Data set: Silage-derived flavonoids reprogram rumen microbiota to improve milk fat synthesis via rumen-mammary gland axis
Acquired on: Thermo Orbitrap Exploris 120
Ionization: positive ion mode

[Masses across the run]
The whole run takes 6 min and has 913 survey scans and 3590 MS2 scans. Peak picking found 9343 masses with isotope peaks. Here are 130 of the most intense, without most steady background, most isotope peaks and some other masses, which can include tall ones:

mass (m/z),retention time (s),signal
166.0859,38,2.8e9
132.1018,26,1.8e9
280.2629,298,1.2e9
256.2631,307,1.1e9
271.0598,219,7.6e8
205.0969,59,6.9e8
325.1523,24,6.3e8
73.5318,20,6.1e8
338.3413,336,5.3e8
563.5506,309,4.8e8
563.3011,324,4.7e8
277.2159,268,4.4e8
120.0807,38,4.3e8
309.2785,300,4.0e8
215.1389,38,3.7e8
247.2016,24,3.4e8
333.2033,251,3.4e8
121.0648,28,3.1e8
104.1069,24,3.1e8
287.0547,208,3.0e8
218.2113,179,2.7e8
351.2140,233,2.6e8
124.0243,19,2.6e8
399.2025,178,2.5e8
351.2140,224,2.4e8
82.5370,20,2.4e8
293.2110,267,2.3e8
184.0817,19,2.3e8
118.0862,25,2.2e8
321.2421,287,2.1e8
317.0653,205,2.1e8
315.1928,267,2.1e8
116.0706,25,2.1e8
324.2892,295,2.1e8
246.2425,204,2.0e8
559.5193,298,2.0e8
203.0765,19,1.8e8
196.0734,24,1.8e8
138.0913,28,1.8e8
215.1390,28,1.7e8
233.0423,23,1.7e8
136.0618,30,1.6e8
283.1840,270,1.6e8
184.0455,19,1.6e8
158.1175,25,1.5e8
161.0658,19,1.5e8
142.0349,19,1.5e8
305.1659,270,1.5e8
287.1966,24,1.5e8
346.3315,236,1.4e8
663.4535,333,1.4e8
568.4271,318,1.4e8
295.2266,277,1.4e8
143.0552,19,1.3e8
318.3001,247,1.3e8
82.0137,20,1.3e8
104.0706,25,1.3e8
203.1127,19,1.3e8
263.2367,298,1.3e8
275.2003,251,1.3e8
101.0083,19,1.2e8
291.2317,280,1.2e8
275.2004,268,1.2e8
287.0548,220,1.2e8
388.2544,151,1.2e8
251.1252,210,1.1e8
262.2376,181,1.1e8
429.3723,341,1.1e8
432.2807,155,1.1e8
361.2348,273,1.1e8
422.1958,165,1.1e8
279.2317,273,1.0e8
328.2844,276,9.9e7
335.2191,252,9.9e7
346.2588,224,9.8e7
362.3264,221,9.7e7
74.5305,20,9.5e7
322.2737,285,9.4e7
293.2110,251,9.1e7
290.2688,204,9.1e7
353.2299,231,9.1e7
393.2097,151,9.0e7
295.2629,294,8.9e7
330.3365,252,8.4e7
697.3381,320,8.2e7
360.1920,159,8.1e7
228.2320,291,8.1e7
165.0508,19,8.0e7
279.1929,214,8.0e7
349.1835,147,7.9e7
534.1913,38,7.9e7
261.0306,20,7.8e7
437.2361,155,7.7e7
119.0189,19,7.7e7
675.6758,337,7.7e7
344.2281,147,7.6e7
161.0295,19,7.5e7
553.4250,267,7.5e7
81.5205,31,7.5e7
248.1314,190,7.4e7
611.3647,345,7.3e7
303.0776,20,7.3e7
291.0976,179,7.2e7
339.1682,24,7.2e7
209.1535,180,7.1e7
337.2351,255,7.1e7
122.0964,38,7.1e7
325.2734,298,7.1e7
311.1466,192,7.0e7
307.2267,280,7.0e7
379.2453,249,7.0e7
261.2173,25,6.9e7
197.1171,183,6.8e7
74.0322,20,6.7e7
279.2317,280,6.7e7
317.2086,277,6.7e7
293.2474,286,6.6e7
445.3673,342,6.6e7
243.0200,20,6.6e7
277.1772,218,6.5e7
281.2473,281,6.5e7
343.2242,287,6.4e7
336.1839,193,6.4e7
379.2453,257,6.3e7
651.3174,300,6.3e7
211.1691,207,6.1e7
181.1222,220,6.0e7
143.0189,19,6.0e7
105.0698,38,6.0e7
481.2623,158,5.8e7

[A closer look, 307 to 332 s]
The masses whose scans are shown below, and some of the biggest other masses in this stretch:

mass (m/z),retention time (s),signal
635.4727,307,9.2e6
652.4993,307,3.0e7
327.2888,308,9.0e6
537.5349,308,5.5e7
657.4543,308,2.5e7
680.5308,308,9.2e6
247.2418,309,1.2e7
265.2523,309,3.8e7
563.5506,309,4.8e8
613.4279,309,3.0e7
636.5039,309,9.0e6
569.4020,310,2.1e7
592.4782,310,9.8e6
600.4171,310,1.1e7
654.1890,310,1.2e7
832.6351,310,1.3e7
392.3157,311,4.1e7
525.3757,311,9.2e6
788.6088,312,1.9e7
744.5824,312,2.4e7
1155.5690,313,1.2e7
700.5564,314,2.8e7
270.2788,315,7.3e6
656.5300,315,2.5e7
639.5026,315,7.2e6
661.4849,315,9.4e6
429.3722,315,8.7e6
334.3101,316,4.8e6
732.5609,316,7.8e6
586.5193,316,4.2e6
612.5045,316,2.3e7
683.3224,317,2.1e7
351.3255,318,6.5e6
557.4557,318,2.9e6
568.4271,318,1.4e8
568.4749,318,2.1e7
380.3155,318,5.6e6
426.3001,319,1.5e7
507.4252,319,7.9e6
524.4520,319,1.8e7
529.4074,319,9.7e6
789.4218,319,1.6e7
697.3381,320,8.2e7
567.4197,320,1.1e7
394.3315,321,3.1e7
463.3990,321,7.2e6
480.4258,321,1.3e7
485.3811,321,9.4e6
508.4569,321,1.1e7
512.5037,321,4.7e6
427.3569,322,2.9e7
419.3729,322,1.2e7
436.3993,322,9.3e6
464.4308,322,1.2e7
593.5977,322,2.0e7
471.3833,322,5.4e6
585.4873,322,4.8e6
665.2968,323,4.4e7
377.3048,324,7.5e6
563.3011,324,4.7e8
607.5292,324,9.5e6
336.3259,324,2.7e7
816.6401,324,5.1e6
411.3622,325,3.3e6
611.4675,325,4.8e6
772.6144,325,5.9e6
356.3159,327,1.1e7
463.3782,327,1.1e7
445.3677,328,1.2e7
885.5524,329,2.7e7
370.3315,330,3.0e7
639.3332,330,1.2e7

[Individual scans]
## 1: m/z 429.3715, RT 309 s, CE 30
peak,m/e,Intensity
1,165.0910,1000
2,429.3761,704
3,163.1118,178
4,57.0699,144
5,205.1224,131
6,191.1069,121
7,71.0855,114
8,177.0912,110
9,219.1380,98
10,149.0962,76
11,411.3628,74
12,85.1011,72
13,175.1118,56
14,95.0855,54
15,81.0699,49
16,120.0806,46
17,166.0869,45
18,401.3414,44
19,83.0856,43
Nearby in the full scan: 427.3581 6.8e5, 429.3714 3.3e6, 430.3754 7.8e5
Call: Tentative formulas, best first: C29H49O2+, score 0.89. Assuming C29H49O2+: fragments: 411.3628 C29H47O+, 401.3414 C27H45O2+, 219.1380 C14H19O2+, 205.1224 C13H17O2+, 191.1069 C12H15O2+, 177.0912 C11H13O2+, 175.1118 C12H15O+, 165.0910 C10H13O2+, 163.1118 C11H15O+, 149.0962 C10H13O+, 95.0855 C7H11+, 85.1011 C6H13+, 83.0856 C6H11+, 81.0699 C6H9+, 71.0855 C5H11+, 57.0699 C4H9+. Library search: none.

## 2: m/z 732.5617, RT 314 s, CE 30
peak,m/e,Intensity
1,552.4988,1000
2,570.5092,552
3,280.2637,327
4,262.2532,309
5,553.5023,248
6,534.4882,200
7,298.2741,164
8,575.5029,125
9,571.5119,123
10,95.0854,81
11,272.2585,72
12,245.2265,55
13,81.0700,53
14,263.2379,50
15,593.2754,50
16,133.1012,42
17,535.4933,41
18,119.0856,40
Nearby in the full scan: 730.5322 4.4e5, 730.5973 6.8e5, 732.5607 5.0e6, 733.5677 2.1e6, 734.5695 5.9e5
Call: C40H78NO10+; most likely C40H77NO10 as [M+H]+. No structure assigned. Likely class: Sphingolipids.
Peak formulas, by exact mass: m/z 81.0700 C6H9+ | m/z 95.0854 C7H11+ | m/z 119.0856 C9H11+ | m/z 133.1012 C10H13+ | m/z 245.2265 C18H29+ | m/z 262.2532 C18H32N+ | m/z 263.2379 C18H31O+ | m/z 272.2585 C16H34NO2+ | m/z 280.2637 C18H34NO+ | m/z 298.2741 C18H36NO2+ | m/z 534.4882 C34H64NO3+ | m/z 552.4988 C34H66NO4+ | m/z 570.5092 C34H68NO5+ | m/z 575.5029 C37H67O4+

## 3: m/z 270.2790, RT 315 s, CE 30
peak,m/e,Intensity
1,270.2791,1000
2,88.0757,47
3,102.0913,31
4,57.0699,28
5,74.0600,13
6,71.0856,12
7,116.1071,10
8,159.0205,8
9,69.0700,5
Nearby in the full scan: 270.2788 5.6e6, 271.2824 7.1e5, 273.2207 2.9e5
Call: Tentatively Heptadecanamide, CCCCCCCCCCCCCCCCC(N)=O or a related isomer (C17H35NO, [M+H]+). Likely class: Fatty Acyls.
Peak formulas, by exact mass: m/z 57.0699 C4H9+ | m/z 69.0700 C5H9+ | m/z 71.0856 C5H11+ | m/z 74.0600 C3H8NO+ | m/z 88.0757 C4H10NO+ | m/z 102.0913 C5H12NO+ | m/z 116.1071 C6H14NO+ | m/z 270.2791 precursor

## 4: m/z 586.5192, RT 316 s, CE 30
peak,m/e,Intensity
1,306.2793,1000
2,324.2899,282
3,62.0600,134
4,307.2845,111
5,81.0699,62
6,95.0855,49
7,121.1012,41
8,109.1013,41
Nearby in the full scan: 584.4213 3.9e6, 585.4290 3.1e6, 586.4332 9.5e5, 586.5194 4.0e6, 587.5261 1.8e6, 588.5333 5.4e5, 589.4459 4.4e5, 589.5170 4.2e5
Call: C38H68NO3+; most likely C38H67NO3 as [M+H]+. No structure assigned. Likely class: Fatty Acyls.
Structure candidates for C38H67NO3 [M+H]+, most likely first: CCCCCC=CCC=CCCCCCCCC(=O)NCCOC(=O)CCCCCCCC=CCC=CCCCCC (in silico) 0.17 | CCCCCC=CCC=CCCCCCCCC(=O)N(CCO)C(=O)CCCCCCCC=CCC=CCCCCC 0.14 | something else 0.69
Peak formulas, by exact mass: m/z 62.0600 C2H8NO+ | m/z 81.0699 C6H9+ | m/z 95.0855 C7H11+ | m/z 109.1013 C8H13+ | m/z 121.1012 C9H13+ | m/z 306.2793 C20H36NO+ | m/z 324.2899 C20H38NO2+

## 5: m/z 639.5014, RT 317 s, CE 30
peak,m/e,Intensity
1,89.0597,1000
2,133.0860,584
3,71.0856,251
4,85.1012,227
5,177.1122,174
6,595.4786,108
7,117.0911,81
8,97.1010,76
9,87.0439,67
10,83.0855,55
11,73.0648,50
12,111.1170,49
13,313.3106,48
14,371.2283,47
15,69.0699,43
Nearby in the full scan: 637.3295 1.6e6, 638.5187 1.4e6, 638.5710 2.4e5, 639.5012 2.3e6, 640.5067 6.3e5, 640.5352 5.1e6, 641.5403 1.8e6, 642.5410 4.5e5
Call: Tentatively CCCCCCCCCCCCCCCCOCCOCCOCCOCCOCCOCCOCCOCCOCCO or a related isomer (C34H70O10, [M+H]+). Likely class: Organooxygen compounds.
Peak formulas, by exact mass: m/z 69.0699 C5H9+ | m/z 71.0856 C5H11+ | m/z 73.0648 C4H9O+ | m/z 83.0855 C6H11+ | m/z 85.1012 C6H13+ | m/z 87.0439 C4H7O2+ | m/z 97.1010 C7H13+ | m/z 111.1170 C8H15+ | m/z 117.0911 C6H13O2+ | m/z 313.3106 C20H41O2+ | m/z 371.2283 C16H35O9+ | m/z 595.4786 C32H67O9+ (loss of C2H4O)

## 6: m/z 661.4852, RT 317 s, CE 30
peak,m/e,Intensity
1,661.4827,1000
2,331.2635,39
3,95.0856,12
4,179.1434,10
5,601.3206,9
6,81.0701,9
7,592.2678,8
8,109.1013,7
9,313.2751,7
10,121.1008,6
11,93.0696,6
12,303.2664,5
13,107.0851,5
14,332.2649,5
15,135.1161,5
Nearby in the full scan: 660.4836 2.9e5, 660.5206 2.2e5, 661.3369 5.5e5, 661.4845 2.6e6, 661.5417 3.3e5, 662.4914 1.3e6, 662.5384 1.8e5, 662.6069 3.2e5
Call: Comes out with scan 5, and the two masses fit one molecule, C34H70O10, as [M+H]+ there and [M+Na]+ here. The ion is then C34H70NaO10+.
Peak formulas, by exact mass: m/z 81.0701 C6H9+ | m/z 93.0696 C7H9+ | m/z 95.0856 C7H11+ | m/z 107.0851 C8H11+ | m/z 109.1013 C8H13+ | m/z 121.1008 C9H13+ | m/z 135.1161 C10H15+ | m/z 179.1434 C12H19O+ | m/z 331.2635 C22H35O2+ | m/z 661.4827 precursor

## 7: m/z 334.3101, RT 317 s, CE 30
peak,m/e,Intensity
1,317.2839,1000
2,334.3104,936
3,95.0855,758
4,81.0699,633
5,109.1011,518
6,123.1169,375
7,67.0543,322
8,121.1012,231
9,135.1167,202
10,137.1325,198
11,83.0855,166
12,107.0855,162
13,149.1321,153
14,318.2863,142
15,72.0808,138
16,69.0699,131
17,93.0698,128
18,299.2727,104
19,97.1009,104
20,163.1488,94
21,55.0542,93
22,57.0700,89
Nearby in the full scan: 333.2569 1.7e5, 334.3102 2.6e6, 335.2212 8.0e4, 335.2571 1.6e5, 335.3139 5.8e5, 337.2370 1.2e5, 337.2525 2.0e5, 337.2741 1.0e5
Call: Composition C22H40NO+; not identified further. Likely class: Fatty Acyls.
Peak formulas, by exact mass: m/z 55.0542 C4H7+ | m/z 57.0700 C4H9+ | m/z 67.0543 C5H7+ | m/z 69.0699 C5H9+ | m/z 72.0808 C4H10N+ | m/z 81.0699 C6H9+ | m/z 83.0855 C6H11+ | m/z 93.0698 C7H9+ | m/z 95.0855 C7H11+ | m/z 97.1009 C7H13+ | m/z 107.0855 C8H11+ | m/z 109.1011 C8H13+ | m/z 121.1012 C9H13+ | m/z 123.1169 C9H15+ | m/z 135.1167 C10H15+ | m/z 137.1325 C10H17+ | m/z 149.1321 C11H17+ | m/z 163.1488 C12H19+ | m/z 299.2727 C22H35+ (loss of H2O + NH3) | m/z 317.2839 C22H37O+ (loss of NH3) | m/z 334.3104 precursor

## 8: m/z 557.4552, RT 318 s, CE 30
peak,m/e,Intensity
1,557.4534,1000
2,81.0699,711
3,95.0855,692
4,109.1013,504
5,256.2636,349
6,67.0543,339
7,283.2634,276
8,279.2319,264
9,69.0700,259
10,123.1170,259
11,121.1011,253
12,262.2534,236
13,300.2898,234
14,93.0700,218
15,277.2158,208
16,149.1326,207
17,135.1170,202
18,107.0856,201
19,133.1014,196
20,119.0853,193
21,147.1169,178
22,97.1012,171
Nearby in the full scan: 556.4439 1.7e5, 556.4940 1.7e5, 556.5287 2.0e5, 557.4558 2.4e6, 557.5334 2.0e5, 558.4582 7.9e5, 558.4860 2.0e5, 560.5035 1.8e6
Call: Composition C36H61O4+; not identified further. Likely class: Fatty Acyls.
Peak formulas, by exact mass: m/z 67.0543 C5H7+ | m/z 69.0700 C5H9+ | m/z 81.0699 C6H9+ | m/z 93.0700 C7H9+ | m/z 95.0855 C7H11+ | m/z 97.1012 C7H13+ | m/z 107.0856 C8H11+ | m/z 109.1013 C8H13+ | m/z 119.0853 C9H11+ | m/z 121.1011 C9H13+ | m/z 123.1170 C9H15+ | m/z 133.1014 C10H13+ | m/z 135.1170 C10H15+ | m/z 147.1169 C11H15+ | m/z 149.1326 C11H17+ | m/z 277.2158 C18H29O2+ | m/z 279.2319 C18H31O2+ | m/z 283.2634 C18H35O2+ | m/z 557.4534 precursor

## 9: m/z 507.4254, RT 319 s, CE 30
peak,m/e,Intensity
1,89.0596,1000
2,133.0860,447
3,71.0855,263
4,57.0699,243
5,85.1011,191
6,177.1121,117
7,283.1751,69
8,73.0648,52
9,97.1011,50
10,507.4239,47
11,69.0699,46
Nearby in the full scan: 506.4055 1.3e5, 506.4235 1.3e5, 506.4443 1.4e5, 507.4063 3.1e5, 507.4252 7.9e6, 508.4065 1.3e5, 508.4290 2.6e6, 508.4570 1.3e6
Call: Composition C28H59O7+; not identified further. Likely class: Organooxygen compounds.
Peak formulas, by exact mass: m/z 57.0699 C4H9+ | m/z 69.0699 C5H9+ | m/z 71.0855 C5H11+ | m/z 73.0648 C4H9O+ | m/z 85.1011 C6H13+ | m/z 97.1011 C7H13+ | m/z 283.1751 C12H27O7+ | m/z 507.4239 precursor

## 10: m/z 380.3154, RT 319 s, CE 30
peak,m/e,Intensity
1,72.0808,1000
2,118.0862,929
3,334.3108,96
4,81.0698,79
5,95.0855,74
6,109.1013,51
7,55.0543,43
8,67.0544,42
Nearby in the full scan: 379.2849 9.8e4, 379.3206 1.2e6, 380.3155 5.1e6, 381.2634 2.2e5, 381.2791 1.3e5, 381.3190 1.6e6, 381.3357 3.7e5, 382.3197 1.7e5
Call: C23H42NO3+; most likely C23H41NO3 as [M+H]+. No structure assigned. Likely class: Carboxylic acids and derivatives.
Peak formulas, by exact mass: m/z 55.0543 C4H7+ | m/z 67.0544 C5H7+ | m/z 72.0808 C4H10N+ | m/z 81.0698 C6H9+ | m/z 95.0855 C7H11+ | m/z 109.1013 C8H13+ | m/z 118.0862 C5H12NO2+ | m/z 334.3108 C22H40NO+ (loss of CH2O2)

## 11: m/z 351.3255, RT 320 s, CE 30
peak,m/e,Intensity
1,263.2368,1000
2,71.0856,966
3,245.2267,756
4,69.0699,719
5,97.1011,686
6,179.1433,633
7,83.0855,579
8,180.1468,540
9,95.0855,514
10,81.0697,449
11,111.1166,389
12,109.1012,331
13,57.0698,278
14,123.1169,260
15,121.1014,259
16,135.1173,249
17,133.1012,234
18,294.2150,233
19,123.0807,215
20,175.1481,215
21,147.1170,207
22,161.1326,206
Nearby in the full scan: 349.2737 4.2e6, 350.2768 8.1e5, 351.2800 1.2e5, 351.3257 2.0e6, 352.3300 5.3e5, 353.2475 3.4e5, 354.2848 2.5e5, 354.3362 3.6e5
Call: Ion formula probably C23H43O2+.
Peak formulas, by exact mass: m/z 57.0698 C4H9+ | m/z 69.0699 C5H9+ | m/z 71.0856 C5H11+ | m/z 81.0697 C6H9+ | m/z 83.0855 C6H11+ | m/z 95.0855 C7H11+ | m/z 97.1011 C7H13+ | m/z 109.1012 C8H13+ | m/z 111.1166 C8H15+ | m/z 121.1014 C9H13+ | m/z 123.0807 C8H11O+ | m/z 123.1169 C9H15+ | m/z 133.1012 C10H13+ | m/z 135.1173 C10H15+ | m/z 147.1170 C11H15+ | m/z 161.1326 C12H17+ | m/z 175.1481 C13H19+ | m/z 179.1433 C12H19O+ | m/z 263.2368 C18H31O+ (loss of C5H12O)

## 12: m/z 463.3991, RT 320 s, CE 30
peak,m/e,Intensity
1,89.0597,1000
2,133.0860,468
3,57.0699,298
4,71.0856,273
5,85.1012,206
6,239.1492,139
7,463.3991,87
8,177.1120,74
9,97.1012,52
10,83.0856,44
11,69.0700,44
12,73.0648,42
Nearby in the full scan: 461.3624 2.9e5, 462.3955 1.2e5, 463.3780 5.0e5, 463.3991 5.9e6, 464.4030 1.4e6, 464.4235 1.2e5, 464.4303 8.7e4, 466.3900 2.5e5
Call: Tentatively 2-[2-[2-[2-(2-hexadecoxyethoxy)ethoxy]ethoxy]ethoxy]ethanol, CCCCCCCCCCCCCCCCOCCOCCOCCOCCOCCO or a related isomer (C26H54O6, [M+H]+). Likely class: Organooxygen compounds.
Structure candidates for C26H54O6 [M+H]+, most likely first: 2-[2-[2-[2-(2-hexadecoxyethoxy)ethoxy]ethoxy]ethoxy]ethanol, CCCCCCCCCCCCCCCCOCCOCCOCCOCCOCCO 0.38 | something else 0.62
Peak formulas, by exact mass: m/z 57.0699 C4H9+ | m/z 69.0700 C5H9+ | m/z 71.0856 C5H11+ | m/z 73.0648 C4H9O+ | m/z 83.0856 C6H11+ | m/z 85.1012 C6H13+ | m/z 97.1012 C7H13+ | m/z 239.1492 C10H23O6+ | m/z 463.3991 precursor

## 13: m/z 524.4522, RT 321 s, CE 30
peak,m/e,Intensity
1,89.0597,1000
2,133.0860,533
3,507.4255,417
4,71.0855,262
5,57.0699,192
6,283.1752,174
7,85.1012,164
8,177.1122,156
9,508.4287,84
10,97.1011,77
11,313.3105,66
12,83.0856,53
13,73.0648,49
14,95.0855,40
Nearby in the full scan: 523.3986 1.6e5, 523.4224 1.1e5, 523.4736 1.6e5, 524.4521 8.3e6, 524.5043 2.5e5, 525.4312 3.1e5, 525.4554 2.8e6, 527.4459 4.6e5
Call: Appears at about the same time as scan 9, and the two masses fit one molecule, C28H58O7, as [M+H]+ there and [M+NH4]+ here. That would make the ion C28H62NO7+.
Structure candidates for C28H58O7 [M+NH4]+, most likely first: CCCCCCCCCCCCCCCCOCCOCCOCCOCCOCCOCCO 0.49 | something else 0.51
Peak formulas, by exact mass: m/z 57.0699 C4H9+ | m/z 71.0855 C5H11+ | m/z 73.0648 C4H9O+ | m/z 83.0856 C6H11+ | m/z 85.1012 C6H13+ | m/z 95.0855 C7H11+ | m/z 97.1011 C7H13+ | m/z 283.1752 C12H27O7+ | m/z 507.4255 C28H59O7+ (loss of NH3)

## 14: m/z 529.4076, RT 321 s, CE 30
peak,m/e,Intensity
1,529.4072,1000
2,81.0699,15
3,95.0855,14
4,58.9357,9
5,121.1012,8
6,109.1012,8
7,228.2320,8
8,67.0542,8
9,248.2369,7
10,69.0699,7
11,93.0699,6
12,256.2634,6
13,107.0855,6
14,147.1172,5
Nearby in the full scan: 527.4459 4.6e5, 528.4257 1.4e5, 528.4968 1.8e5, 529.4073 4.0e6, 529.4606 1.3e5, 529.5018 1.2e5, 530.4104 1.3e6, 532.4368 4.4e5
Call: Elutes with scan 13, and the two masses fit one molecule, C28H58O7, as [M+NH4]+ there and [M+Na]+ here. The ion is then C28H58NaO7+.
Peak formulas, by exact mass: m/z 67.0542 C5H7+ | m/z 69.0699 C5H9+ | m/z 81.0699 C6H9+ | m/z 93.0699 C7H9+ | m/z 95.0855 C7H11+ | m/z 107.0855 C8H11+ | m/z 109.1012 C8H13+ | m/z 121.1012 C9H13+ | m/z 147.1172 C11H15+ | m/z 529.4072 precursor

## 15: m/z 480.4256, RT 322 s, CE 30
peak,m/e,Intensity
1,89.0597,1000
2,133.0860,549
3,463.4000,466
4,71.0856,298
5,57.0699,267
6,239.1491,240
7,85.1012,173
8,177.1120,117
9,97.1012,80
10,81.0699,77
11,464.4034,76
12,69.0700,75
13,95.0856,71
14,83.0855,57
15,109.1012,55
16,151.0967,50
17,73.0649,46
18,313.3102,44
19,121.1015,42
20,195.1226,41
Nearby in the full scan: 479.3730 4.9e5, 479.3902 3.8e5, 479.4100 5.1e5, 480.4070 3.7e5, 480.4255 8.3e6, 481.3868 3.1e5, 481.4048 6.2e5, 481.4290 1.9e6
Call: Elutes with scan 12, and together they fit one molecule, C26H54O6, as [M+H]+ there and [M+NH4]+ here. So this ion is probably C26H58NO6+.
Structure candidates for C26H54O6 [M+NH4]+, most likely first: 2-[2-[2-[2-(2-hexadecoxyethoxy)ethoxy]ethoxy]ethoxy]ethanol, CCCCCCCCCCCCCCCCOCCOCCOCCOCCOCCO 0.48 | something else 0.52
Peak formulas, by exact mass: m/z 57.0699 C4H9+ | m/z 69.0700 C5H9+ | m/z 71.0856 C5H11+ | m/z 73.0649 C4H9O+ | m/z 81.0699 C6H9+ | m/z 83.0855 C6H11+ | m/z 85.1012 C6H13+ | m/z 95.0856 C7H11+ | m/z 97.1012 C7H13+ | m/z 109.1012 C8H13+ | m/z 121.1015 C9H13+ | m/z 151.0967 C6H15O4+ | m/z 195.1226 C8H19O5+ | m/z 239.1491 C10H23O6+ | m/z 463.4000 C26H55O6+ (loss of NH3)

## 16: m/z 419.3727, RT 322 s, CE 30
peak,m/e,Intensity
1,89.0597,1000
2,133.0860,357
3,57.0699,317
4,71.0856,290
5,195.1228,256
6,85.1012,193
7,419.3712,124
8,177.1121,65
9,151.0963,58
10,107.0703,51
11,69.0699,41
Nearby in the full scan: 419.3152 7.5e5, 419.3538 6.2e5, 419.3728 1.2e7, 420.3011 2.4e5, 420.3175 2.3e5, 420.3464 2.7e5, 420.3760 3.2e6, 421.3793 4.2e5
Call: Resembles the [M+H]+ spectrum of 3,6,9,12-Tetraoxatetracosan-1-ol (CCCCCCCCCCCCOCCOCCOCCOCCO, m/z 363.3105); the precursor differs by +C4H8. (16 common, 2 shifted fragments) That gives C24H50O5 ([M+H]+). Likely change: C4H8 more (longer chain). The scaffold is a hypothesis.
Peak formulas, by exact mass: m/z 57.0699 C4H9+ | m/z 69.0699 C5H9+ | m/z 71.0856 C5H11+ | m/z 85.1012 C6H13+ | m/z 107.0703 C4H11O3+ | m/z 151.0963 C6H15O4+ | m/z 195.1228 C8H19O5+ | m/z 419.3712 precursor

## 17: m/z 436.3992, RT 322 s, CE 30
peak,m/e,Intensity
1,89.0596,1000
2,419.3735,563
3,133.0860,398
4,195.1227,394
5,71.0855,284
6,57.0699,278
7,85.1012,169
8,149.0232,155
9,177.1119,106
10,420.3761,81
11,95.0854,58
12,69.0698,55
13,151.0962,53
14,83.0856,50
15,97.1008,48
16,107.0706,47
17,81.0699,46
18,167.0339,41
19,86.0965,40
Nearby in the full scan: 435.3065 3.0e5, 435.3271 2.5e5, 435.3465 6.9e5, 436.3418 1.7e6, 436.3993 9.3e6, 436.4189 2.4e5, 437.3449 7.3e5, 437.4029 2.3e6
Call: Comes out with scan 16, and the two masses fit one molecule, C24H50O5, as [M+H]+ there and [M+NH4]+ here. The ion is then C24H54NO5+.
Structure candidates for C24H50O5 [M+NH4]+, most likely first: 2-[2-[2-(2-hexadecoxyethoxy)ethoxy]ethoxy]ethanol, CCCCCCCCCCCCCCCCOCCOCCOCCOCCO 0.43 | something else 0.57
Peak formulas, by exact mass: m/z 57.0699 C4H9+ | m/z 69.0698 C5H9+ | m/z 71.0855 C5H11+ | m/z 81.0699 C6H9+ | m/z 83.0856 C6H11+ | m/z 85.1012 C6H13+ | m/z 95.0854 C7H11+ | m/z 97.1008 C7H13+ | m/z 107.0706 C4H11O3+ | m/z 151.0962 C6H15O4+ | m/z 195.1227 C8H19O5+ | m/z 419.3735 C24H51O5+ (loss of NH3)

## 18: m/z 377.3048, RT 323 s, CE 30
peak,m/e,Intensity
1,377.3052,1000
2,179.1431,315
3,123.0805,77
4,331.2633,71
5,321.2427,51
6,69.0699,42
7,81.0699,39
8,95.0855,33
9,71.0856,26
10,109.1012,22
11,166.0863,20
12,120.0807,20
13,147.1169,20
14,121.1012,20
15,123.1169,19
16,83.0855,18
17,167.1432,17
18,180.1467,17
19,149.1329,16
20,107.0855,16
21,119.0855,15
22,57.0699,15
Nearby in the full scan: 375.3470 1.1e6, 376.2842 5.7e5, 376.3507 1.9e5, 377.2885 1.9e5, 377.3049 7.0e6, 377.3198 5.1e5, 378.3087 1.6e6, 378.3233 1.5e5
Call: Composition C24H41O3+; not identified further. Likely class: Fatty Acyls.
Peak formulas, by exact mass: m/z 57.0699 C4H9+ | m/z 69.0699 C5H9+ | m/z 71.0856 C5H11+ | m/z 81.0699 C6H9+ | m/z 83.0855 C6H11+ | m/z 95.0855 C7H11+ | m/z 107.0855 C8H11+ | m/z 109.1012 C8H13+ | m/z 119.0855 C9H11+ | m/z 121.1012 C9H13+ | m/z 123.0805 C8H11O+ | m/z 123.1169 C9H15+ | m/z 147.1169 C11H15+ | m/z 149.1329 C11H17+ | m/z 167.1432 C11H19O+ | m/z 179.1431 C12H19O+ | m/z 321.2427 C20H33O3+ (loss of C4H8) | m/z 331.2633 C22H35O2+ (loss of C2H6O) | m/z 377.3052 precursor

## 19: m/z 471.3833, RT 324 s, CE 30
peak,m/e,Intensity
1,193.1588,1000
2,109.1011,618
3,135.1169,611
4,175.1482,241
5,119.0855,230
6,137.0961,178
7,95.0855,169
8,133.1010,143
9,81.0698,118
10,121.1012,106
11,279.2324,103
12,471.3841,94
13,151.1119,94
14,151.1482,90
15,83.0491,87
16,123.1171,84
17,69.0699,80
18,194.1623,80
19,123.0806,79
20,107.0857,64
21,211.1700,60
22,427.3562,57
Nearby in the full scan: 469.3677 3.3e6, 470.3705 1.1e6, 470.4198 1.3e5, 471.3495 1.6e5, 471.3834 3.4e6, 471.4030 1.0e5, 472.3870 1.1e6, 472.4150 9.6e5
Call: Ion formula probably C31H51O3+.
Peak formulas, by exact mass: m/z 69.0699 C5H9+ | m/z 81.0698 C6H9+ | m/z 83.0491 C5H7O+ | m/z 95.0855 C7H11+ | m/z 107.0857 C8H11+ | m/z 109.1011 C8H13+ | m/z 119.0855 C9H11+ | m/z 121.1012 C9H13+ | m/z 123.0806 C8H11O+ | m/z 123.1171 C9H15+ | m/z 133.1010 C10H13+ | m/z 135.1169 C10H15+ | m/z 137.0961 C9H13O+ | m/z 151.1119 C10H15O+ | m/z 151.1482 C11H19+ | m/z 175.1482 C13H19+ | m/z 193.1588 C13H21O+ | m/z 211.1700 C13H23O2+ | m/z 279.2324 C18H31O2+ | m/z 427.3562 C29H47O2+ (loss of C2H4O) | m/z 471.3841 precursor

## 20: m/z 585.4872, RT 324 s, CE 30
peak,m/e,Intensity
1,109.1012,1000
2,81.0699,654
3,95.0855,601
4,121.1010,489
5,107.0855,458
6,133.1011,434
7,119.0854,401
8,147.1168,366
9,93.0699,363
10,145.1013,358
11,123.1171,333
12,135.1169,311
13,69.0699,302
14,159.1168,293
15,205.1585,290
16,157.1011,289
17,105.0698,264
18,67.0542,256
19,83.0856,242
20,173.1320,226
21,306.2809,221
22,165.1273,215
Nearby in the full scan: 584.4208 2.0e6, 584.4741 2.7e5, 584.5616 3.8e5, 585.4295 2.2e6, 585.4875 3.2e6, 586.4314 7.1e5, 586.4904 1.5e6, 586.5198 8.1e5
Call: Ion formula probably C38H65O4+.
Peak formulas, by exact mass: m/z 67.0542 C5H7+ | m/z 69.0699 C5H9+ | m/z 81.0699 C6H9+ | m/z 83.0856 C6H11+ | m/z 93.0699 C7H9+ | m/z 95.0855 C7H11+ | m/z 105.0698 C8H9+ | m/z 107.0855 C8H11+ | m/z 109.1012 C8H13+ | m/z 119.0854 C9H11+ | m/z 121.1010 C9H13+ | m/z 123.1171 C9H15+ | m/z 133.1011 C10H13+ | m/z 135.1169 C10H15+ | m/z 145.1013 C11H13+ | m/z 147.1168 C11H15+ | m/z 157.1011 C12H13+ | m/z 159.1168 C12H15+ | m/z 165.1273 C11H17O+ | m/z 173.1320 C13H17+ | m/z 205.1585 C14H21O+

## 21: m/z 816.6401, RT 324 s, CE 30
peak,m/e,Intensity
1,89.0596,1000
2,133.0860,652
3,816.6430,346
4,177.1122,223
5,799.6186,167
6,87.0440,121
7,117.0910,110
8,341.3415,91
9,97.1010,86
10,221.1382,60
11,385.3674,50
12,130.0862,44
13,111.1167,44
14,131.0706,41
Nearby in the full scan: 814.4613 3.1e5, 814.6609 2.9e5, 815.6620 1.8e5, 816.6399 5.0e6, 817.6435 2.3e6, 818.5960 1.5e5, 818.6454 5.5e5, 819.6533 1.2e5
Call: C42H90NO13+; most likely C42H86O13 as [M+NH4]+. No structure assigned. Likely class: Organooxygen compounds.
Peak formulas, by exact mass: m/z 87.0440 C4H7O2+ | m/z 89.0596 C4H9O2+ | m/z 97.1010 C7H13+ | m/z 111.1167 C8H15+ | m/z 117.0910 C6H13O2+ | m/z 131.0706 C6H11O3+ | m/z 133.0860 C6H13O3+ | m/z 177.1122 C8H17O4+ | m/z 221.1382 C10H21O5+ | m/z 341.3415 C22H45O2+ | m/z 385.3674 C24H49O3+ | m/z 816.6430 precursor

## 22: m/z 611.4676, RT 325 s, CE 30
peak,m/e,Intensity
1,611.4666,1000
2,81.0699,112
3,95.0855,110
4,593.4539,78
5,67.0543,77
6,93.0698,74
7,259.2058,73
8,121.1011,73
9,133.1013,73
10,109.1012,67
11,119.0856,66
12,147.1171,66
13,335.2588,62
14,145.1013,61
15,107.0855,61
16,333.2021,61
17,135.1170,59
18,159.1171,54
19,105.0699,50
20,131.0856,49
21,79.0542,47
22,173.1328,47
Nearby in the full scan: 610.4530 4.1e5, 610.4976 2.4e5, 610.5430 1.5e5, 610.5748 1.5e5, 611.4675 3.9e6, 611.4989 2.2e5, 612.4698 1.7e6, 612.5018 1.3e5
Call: Composition C39H63O5+; not identified further.
Peak formulas, by exact mass: m/z 67.0543 C5H7+ | m/z 79.0542 C6H7+ | m/z 81.0699 C6H9+ | m/z 93.0698 C7H9+ | m/z 95.0855 C7H11+ | m/z 105.0699 C8H9+ | m/z 107.0855 C8H11+ | m/z 109.1012 C8H13+ | m/z 119.0856 C9H11+ | m/z 121.1011 C9H13+ | m/z 131.0856 C10H11+ | m/z 133.1013 C10H13+ | m/z 135.1170 C10H15+ | m/z 145.1013 C11H13+ | m/z 147.1171 C11H15+ | m/z 159.1171 C12H15+ | m/z 173.1328 C13H17+ | m/z 259.2058 C18H27O+ | m/z 335.2588 C21H35O3+ | m/z 611.4666 precursor

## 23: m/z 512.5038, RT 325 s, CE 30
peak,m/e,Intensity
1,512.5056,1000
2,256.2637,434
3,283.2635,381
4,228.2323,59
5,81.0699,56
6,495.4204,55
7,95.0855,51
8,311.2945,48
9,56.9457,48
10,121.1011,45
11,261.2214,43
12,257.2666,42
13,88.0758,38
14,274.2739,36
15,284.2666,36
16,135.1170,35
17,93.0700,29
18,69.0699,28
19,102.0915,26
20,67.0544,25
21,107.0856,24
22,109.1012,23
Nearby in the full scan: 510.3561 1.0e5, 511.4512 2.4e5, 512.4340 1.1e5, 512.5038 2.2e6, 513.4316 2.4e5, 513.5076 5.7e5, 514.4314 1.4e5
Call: Composition C32H66NO3+; not identified further.
Peak formulas, by exact mass: m/z 67.0544 C5H7+ | m/z 69.0699 C5H9+ | m/z 81.0699 C6H9+ | m/z 88.0758 C4H10NO+ | m/z 93.0700 C7H9+ | m/z 95.0855 C7H11+ | m/z 102.0915 C5H12NO+ | m/z 107.0856 C8H11+ | m/z 109.1012 C8H13+ | m/z 121.1011 C9H13+ | m/z 135.1170 C10H15+ | m/z 228.2323 C14H30NO+ | m/z 256.2637 C16H34NO+ | m/z 261.2214 C18H29O+ | m/z 274.2739 C16H36NO2+ | m/z 283.2635 C18H35O2+ | m/z 311.2945 C20H39O2+ | m/z 512.5056 precursor

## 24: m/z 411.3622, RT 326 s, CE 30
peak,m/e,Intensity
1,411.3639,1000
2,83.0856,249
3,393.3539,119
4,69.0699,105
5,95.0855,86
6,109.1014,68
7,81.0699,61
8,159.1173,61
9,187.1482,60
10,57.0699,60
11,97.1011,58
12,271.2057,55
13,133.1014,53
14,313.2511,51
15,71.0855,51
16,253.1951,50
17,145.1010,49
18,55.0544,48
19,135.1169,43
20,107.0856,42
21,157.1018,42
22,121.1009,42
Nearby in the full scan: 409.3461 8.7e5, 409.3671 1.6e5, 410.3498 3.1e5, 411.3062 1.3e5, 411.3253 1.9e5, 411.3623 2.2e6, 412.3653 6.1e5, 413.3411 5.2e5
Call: Composition C29H47O+; not identified further. Likely class: Steroids and steroid derivatives.
Peak formulas, by exact mass: m/z 55.0544 C4H7+ | m/z 57.0699 C4H9+ | m/z 69.0699 C5H9+ | m/z 71.0855 C5H11+ | m/z 81.0699 C6H9+ | m/z 83.0856 C6H11+ | m/z 95.0855 C7H11+ | m/z 97.1011 C7H13+ | m/z 107.0856 C8H11+ | m/z 109.1014 C8H13+ | m/z 121.1009 C9H13+ | m/z 133.1014 C10H13+ | m/z 135.1169 C10H15+ | m/z 145.1010 C11H13+ | m/z 157.1018 C12H13+ | m/z 159.1173 C12H15+ | m/z 187.1482 C14H19+ | m/z 253.1951 C19H25+ | m/z 271.2057 C19H27O+ | m/z 411.3639 precursor

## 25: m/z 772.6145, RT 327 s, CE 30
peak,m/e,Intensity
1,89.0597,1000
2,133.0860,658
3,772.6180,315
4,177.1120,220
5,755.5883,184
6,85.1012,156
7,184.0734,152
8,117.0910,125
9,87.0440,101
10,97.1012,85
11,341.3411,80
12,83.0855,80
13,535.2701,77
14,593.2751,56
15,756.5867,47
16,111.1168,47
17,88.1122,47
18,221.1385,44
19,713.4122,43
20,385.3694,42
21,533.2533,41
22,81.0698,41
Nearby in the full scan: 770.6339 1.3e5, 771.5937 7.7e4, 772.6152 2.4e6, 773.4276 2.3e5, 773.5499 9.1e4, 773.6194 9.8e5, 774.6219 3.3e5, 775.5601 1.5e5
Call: C40H86NO12+; most likely C40H82O12 as [M+NH4]+. No structure assigned. Likely class: Organooxygen compounds.
Structure candidates for C40H82O12 [M+NH4]+, most likely first: CCCCCCCCCCCCCCCCCCOCCOCCOCCOCCOCCOCCOCCOCCOCCOCCOCCO 0.51 | something else 0.49
Peak formulas, by exact mass: m/z 81.0698 C6H9+ | m/z 83.0855 C6H11+ | m/z 85.1012 C6H13+ | m/z 87.0440 C4H7O2+ | m/z 89.0597 C4H9O2+ | m/z 97.1012 C7H13+ | m/z 111.1168 C8H15+ | m/z 117.0910 C6H13O2+ | m/z 133.0860 C6H13O3+ | m/z 177.1120 C8H17O4+ | m/z 221.1385 C10H21O5+ | m/z 341.3411 C22H45O2+ | m/z 755.5883 C40H83O12+ (loss of NH3) | m/z 772.6180 precursor

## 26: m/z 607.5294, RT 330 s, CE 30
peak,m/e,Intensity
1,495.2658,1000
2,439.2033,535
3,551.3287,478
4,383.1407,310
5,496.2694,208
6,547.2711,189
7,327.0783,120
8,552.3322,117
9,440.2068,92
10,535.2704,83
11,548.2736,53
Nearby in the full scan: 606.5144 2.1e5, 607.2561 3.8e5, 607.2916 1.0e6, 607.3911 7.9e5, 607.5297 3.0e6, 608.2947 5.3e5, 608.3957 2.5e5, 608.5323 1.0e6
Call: Ion formula probably C38H71O5+. This ion alone may not settle the call. Some main peaks are unassigned, so the spectrum may be mixed.

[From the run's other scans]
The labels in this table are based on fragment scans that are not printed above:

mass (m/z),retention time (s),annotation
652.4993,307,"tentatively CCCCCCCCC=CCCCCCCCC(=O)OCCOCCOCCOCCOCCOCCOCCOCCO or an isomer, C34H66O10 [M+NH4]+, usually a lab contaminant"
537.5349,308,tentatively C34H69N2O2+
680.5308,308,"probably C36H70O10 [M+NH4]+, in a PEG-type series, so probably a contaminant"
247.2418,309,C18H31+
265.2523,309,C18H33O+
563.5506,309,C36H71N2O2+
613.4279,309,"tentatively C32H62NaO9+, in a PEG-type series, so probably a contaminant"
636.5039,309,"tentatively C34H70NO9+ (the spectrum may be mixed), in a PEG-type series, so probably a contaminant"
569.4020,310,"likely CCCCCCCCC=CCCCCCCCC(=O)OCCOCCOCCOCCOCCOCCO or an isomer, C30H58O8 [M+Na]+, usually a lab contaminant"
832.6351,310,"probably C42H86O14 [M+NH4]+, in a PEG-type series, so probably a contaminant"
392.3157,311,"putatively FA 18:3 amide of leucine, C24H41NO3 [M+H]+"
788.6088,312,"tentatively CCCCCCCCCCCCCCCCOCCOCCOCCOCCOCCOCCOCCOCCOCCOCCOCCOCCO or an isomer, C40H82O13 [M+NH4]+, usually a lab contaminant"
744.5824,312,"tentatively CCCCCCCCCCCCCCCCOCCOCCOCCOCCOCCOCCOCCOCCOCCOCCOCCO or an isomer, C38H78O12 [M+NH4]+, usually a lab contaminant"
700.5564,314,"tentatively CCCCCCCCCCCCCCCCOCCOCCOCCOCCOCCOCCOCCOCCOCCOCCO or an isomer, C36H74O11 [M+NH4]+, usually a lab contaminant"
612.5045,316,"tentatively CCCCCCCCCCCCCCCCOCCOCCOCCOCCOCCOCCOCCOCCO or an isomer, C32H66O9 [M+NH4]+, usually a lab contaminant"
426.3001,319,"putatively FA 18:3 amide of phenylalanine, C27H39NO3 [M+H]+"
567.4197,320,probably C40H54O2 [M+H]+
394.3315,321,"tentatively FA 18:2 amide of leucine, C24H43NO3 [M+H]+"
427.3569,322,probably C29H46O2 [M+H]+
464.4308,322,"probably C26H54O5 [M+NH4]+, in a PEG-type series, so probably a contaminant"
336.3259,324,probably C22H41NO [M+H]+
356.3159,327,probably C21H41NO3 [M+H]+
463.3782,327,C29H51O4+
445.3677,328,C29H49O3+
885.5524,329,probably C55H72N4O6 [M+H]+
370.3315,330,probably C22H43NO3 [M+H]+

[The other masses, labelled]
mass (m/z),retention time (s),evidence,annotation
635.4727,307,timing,"probably [M+H]+ of the molecule that gives 652.4993 (C34H66O10), usually a lab contaminant"
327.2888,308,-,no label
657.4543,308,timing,"probably [M+Na]+ of the molecule that gives 652.4993 (C34H66O10), usually a lab contaminant"
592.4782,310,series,"likely a PEG-type polymer or detergent, one of a series 44.026 Da apart in neutral mass"
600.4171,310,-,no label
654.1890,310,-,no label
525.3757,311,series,"likely a PEG-type polymer or detergent, one of a series 44.026 Da apart in neutral mass"
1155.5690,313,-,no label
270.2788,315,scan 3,"tentatively Heptadecanamide or an isomer, C17H35NO [M+H]+, usually a lab contaminant"
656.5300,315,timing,"probably [M+NH4]+ of the molecule that gives 639.5026 (tentatively CCCCCCCCCCCCCCCCOCCOCCOCCOCCOCCOCCOCCOCCOCCO or an isomer), usually a lab contaminant"
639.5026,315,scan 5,"tentatively CCCCCCCCCCCCCCCCOCCOCCOCCOCCOCCOCCOCCOCCOCCO or an isomer, C34H70O10 [M+H]+, usually a lab contaminant"
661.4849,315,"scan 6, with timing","probably [M+Na]+ of the molecule that gives 639.5026 (tentatively CCCCCCCCCCCCCCCCOCCOCCOCCOCCOCCOCCOCCOCCOCCO or an isomer), usually a lab contaminant"
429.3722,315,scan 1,no label
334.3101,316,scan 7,C22H40NO+
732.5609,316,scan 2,probably C40H77NO10 [M+H]+
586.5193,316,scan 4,probably C38H67NO3 [M+H]+
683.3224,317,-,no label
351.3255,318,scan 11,tentatively C23H43O2+
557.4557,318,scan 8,C36H61O4+
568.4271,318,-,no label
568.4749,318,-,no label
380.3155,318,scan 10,probably C23H41NO3 [M+H]+
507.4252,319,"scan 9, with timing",probably [M+H]+ of the molecule that gives 524.4520 (C28H58O7)
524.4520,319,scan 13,probably C28H58O7 [M+NH4]+
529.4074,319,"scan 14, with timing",probably [M+Na]+ of the molecule that gives 524.4520 (C28H58O7)
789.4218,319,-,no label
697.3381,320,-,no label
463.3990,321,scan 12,"tentatively 2-[2-[2-[2-(2-hexadecoxyethoxy)ethoxy]ethoxy]ethoxy]ethanol or an isomer, C26H54O6 [M+H]+, usually a lab contaminant"
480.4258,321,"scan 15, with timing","probably [M+NH4]+ of the molecule that gives 463.3990 (C26H54O6), usually a lab contaminant"
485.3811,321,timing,"probably [M+Na]+ of the molecule that gives 463.3990 (C26H54O6), usually a lab contaminant"
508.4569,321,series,"likely a PEG-type polymer or detergent, one of a series 44.026 Da apart in neutral mass"
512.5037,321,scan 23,C32H66NO3+
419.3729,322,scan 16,probably C24H50O5 [M+H]+
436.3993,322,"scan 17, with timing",probably [M+NH4]+ of the molecule that gives 419.3729 (C24H50O5)
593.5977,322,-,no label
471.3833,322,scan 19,tentatively C31H51O3+
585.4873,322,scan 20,tentatively C38H65O4+
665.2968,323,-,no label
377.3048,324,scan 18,C24H41O3+
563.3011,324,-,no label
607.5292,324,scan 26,tentatively C38H71O5+ (the spectrum may be mixed)
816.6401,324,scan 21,"probably C42H86O13 [M+NH4]+, in a PEG-type series, so probably a contaminant"
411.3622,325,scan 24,C29H47O+
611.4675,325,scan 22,C39H63O5+
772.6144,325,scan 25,"probably C40H82O12 [M+NH4]+, in a PEG-type series, so probably a contaminant"
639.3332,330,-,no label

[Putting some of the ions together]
- At 307 s, 3 masses probably come from one molecule, tentatively CCCCCCCCC=CCCCCCCCC(=O)OCCOCCOCCOCCOCCOCCOCCOCCO or an isomer (C34H66O10), usually a lab contaminant: 652.4993 [M+NH4]+, 635.4727 [M+H]+ and 657.4543 [M+Na]+.
- At 315 s, 3 masses probably come from one molecule, tentatively CCCCCCCCCCCCCCCCOCCOCCOCCOCCOCCOCCOCCOCCOCCO or an isomer (C34H70O10), usually a lab contaminant: 639.5026 [M+H]+, 661.4849 [M+Na]+ and 656.5300 [M+NH4]+.
- At 319 s, 3 masses probably come from one molecule, C28H58O7: 524.4520 [M+NH4]+, 507.4252 [M+H]+ and 529.4074 [M+Na]+.
- At 321 s, 3 masses probably come from one molecule, tentatively 2-[2-[2-[2-(2-hexadecoxyethoxy)ethoxy]ethoxy]ethoxy]ethanol or an isomer (C26H54O6), usually a lab contaminant: 463.3990 [M+H]+, 485.3811 [M+Na]+ and 480.4258 [M+NH4]+.
- At 322 s, 2 masses probably come from one molecule, C24H50O5: 419.3729 [M+H]+ and 436.3993 [M+NH4]+.